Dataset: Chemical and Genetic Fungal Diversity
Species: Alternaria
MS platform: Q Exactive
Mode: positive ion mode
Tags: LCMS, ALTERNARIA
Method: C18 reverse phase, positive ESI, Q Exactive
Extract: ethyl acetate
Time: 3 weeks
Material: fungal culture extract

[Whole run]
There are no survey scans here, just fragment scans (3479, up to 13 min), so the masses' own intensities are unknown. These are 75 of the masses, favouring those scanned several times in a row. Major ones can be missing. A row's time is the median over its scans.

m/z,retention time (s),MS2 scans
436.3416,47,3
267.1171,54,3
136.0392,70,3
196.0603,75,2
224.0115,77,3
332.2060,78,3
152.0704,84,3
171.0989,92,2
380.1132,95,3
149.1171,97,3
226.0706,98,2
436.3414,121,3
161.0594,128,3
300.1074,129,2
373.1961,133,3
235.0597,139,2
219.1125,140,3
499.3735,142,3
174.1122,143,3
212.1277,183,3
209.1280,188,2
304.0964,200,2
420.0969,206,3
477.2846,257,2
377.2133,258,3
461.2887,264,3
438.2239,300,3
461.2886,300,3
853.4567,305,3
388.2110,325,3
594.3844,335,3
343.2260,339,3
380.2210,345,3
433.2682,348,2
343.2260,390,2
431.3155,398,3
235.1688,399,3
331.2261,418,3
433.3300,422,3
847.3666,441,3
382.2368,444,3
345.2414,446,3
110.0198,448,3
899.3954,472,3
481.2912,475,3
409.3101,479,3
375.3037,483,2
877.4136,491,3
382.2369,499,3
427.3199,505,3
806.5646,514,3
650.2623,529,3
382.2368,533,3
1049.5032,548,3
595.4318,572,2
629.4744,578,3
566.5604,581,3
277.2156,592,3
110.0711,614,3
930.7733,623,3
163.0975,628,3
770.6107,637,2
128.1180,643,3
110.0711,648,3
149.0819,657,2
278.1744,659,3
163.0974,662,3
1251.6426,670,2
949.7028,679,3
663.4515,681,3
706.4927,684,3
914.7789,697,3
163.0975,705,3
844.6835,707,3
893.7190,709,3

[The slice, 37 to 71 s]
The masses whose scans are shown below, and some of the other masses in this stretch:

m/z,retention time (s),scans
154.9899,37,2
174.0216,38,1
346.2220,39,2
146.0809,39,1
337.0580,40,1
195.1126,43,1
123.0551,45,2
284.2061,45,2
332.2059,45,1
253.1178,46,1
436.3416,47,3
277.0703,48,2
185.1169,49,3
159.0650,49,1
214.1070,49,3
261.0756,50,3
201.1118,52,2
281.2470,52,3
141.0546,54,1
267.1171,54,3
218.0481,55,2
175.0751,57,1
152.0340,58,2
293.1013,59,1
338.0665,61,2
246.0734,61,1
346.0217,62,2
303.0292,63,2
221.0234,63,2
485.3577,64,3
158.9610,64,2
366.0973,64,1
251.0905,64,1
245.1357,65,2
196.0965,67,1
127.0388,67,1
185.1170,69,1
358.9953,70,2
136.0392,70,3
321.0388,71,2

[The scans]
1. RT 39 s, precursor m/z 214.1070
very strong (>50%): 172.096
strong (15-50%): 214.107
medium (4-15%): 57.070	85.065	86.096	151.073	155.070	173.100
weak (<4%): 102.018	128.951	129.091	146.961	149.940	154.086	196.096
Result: Assigned ions: 172.096 C8H14NO3+, 155.070 C8H11O3+, 86.096 C5H12N+, 85.065 C5H9O+, 57.070 C4H9+. The ion is C10H16NO4+.

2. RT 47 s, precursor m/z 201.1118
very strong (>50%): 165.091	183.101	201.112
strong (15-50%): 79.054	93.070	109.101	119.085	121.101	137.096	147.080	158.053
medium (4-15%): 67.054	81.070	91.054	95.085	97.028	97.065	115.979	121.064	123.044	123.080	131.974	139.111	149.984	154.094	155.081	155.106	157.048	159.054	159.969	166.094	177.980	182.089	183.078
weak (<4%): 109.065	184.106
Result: The ion is C10H17O4+.

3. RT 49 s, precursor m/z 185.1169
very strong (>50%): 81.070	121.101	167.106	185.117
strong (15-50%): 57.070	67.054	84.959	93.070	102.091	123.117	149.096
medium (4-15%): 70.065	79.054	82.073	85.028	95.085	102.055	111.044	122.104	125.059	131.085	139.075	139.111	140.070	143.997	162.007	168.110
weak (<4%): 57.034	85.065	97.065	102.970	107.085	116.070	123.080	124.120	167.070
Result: C10H17O3+; most likely C10H16O3 as [M+H]+. No structure assigned.

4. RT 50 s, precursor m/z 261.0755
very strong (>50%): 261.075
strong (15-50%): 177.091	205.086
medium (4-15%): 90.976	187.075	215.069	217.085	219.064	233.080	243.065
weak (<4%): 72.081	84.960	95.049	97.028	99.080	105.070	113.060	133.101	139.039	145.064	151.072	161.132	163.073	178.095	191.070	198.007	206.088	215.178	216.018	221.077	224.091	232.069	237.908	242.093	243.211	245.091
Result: Peaks explained: 219.064 C12H11O4+, 217.085 C13H13O3+, 205.086 C12H13O3+, 177.091 C11H13O2+. C14H13O5+; most likely C14H12O5 as [M+H]+. No structure assigned.
Ranked candidates for C14H12O5 [M+H]+:
  COc1cc(O)c2c(=O)oc3c(c2c1)C(=O)CC3C 0.06
  1-deoxyrubralactone, COc1cc(O)c2c(=O)oc3c(c2c1)C(C)CC3=O 0.06
  6-hydroxy-2,3,8-trimethyl-4-oxochromene-5,7-dicarbaldehyde, Cc1oc2c(C)c(C=O)c(O)c(C=O)c2c(=O)c1C 0.04
  something else 0.84

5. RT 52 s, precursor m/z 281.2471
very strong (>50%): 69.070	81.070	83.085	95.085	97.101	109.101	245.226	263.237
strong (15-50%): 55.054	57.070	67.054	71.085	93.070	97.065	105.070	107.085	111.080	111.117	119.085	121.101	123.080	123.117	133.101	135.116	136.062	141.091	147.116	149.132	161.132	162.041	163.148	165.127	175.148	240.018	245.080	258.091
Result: The ion is C18H33O2+.

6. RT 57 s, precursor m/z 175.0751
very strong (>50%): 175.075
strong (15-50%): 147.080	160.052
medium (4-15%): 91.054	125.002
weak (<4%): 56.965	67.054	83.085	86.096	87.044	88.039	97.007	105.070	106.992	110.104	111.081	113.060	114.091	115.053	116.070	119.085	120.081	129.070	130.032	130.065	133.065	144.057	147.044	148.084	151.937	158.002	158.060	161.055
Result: Peaks explained: 147.080 C10H11O+, 91.054 C7H7+. The ion is C11H11O2+.
Ranked candidates for C11H10O2 [M+H]+:
  Menadiol, Cc1cc(O)c2ccccc2c1O 0.18
  something else 0.82

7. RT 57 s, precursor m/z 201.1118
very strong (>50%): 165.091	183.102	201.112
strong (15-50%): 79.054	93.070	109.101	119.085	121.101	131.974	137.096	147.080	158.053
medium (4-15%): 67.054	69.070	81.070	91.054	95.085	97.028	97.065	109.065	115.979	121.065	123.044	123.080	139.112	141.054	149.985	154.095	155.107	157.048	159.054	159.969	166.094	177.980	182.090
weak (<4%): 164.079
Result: Fragments: 183.102 C10H15O3+, 165.091 C10H13O2+, 147.080 C10H11O+, 137.096 C9H13O+, 93.070 C7H9+, 79.054 C6H7+. The ion is C10H17O4+.

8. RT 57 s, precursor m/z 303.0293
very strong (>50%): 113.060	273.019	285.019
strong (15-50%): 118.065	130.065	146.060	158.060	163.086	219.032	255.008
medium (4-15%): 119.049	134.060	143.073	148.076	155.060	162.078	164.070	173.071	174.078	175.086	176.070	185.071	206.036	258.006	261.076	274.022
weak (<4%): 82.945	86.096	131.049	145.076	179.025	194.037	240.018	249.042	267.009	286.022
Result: C12H13Cl2N2O3+; most likely C12H12Cl2N2O3 as [M+H]+. No structure assigned.

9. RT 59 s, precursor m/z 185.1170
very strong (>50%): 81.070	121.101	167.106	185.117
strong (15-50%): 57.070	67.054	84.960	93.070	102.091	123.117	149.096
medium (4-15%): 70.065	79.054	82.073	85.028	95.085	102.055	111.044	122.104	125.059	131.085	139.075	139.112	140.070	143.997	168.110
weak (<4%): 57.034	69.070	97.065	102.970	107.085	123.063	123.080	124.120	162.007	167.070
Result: C10H17O3+; most likely C10H16O3 as [M+H]+. No structure assigned.

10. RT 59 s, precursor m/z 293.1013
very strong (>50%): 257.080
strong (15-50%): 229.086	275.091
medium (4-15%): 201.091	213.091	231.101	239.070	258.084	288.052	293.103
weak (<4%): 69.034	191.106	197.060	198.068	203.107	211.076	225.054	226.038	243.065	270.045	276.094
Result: Altenuene, C15H16O6, [M+H]+, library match (level 2). SMILES c12cc(OC)cc(O)c1C(=O)OC1(C)CC(O)C(O)C=C21

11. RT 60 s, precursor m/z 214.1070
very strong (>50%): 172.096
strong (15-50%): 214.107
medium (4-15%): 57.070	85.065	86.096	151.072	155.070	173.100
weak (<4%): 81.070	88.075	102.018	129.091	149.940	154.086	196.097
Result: The ion is C10H16NO4+.

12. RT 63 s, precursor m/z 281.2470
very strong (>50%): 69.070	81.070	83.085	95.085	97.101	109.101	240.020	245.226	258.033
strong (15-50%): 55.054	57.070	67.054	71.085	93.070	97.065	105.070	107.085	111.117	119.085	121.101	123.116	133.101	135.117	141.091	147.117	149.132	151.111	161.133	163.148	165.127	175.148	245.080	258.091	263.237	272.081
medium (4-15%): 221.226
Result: Assigned ions: 97.101 C7H13+, 95.085 C7H11+, 83.085 C6H11+, 69.070 C5H9+. The ion is C18H33O2+. Likely class: Fatty Acyls.

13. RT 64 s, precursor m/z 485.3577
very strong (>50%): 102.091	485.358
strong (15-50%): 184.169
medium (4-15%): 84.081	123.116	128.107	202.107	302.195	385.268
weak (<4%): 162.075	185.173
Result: C26H49N2O6+; most likely C26H48N2O6 as [M+H]+. No structure assigned. Likely class: Piperidines.
Ranked candidates for C26H48N2O6 [M+H]+:
  CC1(C)CC(OC(=O)CCC(=O)OC2CC(C)(C)N(CCO)C(C)(C)C2)CC(C)(C)N1CCO 0.49
  CCON1C(C)(C)CC(OC(=O)CCC(=O)OC2CC(C)(C)N(OCC)C(C)(C)C2)CC1(C)C 0.05
  something else 0.46

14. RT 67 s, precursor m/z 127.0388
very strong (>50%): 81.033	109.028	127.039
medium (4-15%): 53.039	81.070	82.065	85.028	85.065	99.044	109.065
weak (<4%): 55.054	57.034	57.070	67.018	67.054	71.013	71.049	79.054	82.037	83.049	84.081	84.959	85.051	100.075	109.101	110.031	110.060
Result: The ion is C6H7O3+.

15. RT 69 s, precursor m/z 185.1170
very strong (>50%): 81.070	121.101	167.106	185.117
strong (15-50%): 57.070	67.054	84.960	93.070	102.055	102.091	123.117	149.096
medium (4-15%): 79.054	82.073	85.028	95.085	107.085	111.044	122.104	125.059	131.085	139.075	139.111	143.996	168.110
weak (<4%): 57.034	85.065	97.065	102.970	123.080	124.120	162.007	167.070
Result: C10H17O3+; most likely C10H16O3 as [M+H]+. No structure assigned.

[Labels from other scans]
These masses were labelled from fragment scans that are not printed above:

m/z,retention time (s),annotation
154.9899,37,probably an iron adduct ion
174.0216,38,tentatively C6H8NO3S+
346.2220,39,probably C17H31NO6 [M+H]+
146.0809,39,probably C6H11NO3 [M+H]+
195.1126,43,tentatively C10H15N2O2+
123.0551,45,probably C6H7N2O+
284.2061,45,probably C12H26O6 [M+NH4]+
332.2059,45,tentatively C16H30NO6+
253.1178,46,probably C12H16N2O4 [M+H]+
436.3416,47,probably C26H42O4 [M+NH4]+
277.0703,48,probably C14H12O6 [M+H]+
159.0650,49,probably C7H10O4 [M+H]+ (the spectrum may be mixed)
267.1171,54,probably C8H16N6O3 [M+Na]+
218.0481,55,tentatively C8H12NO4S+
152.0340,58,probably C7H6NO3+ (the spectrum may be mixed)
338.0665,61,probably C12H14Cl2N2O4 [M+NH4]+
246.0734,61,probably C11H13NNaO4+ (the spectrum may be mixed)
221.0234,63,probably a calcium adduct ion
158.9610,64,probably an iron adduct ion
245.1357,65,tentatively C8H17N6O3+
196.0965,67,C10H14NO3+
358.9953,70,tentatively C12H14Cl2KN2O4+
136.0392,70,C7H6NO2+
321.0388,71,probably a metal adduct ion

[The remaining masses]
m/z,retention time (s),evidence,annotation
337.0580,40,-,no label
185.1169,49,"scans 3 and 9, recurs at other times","probably C10H16O3 [M+H]+ (perhaps background, or a peak's tail)"
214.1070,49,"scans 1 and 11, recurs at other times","C10H16NO4+ (perhaps background, or a peak's tail)"
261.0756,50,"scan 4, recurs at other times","probably C14H12O5 [M+H]+ (perhaps background, or a peak's tail)"
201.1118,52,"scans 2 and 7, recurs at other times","C10H17O4+ (perhaps background, or a peak's tail)"
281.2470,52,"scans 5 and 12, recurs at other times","C18H33O2+ (perhaps background, or a peak's tail)"
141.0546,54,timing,probably [M+H-H2O]+ of the molecule that gives 159.0650 (C7H10O4)
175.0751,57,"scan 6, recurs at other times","C11H11O2+ (perhaps background, or a peak's tail)"
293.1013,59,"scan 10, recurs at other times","putatively Altenuene, C15H16O6 [M+H]+ (perhaps background, or a peak's tail)"
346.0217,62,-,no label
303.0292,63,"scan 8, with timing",probably [M+H-H2O]+ of the molecule that gives 338.0665 (C12H14Cl2N2O4)
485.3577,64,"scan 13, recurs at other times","probably C26H48N2O6 [M+H]+ (perhaps background, or a peak's tail)"
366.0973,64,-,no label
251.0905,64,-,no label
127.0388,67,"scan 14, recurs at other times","C6H7O3+ (perhaps background, or a peak's tail)"
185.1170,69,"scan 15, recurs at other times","probably C10H16O3 [M+H]+ (perhaps background, or a peak's tail)"

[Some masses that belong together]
- At 49 s, 2 masses probably come from one molecule, C7H10O4: 159.0650 [M+H]+ and 141.0546 [M+H-H2O]+.
- At 61 s, 2 masses probably come from one molecule, C12H14Cl2N2O4: 338.0665 [M+NH4]+ and 303.0292 [M+H-H2O]+.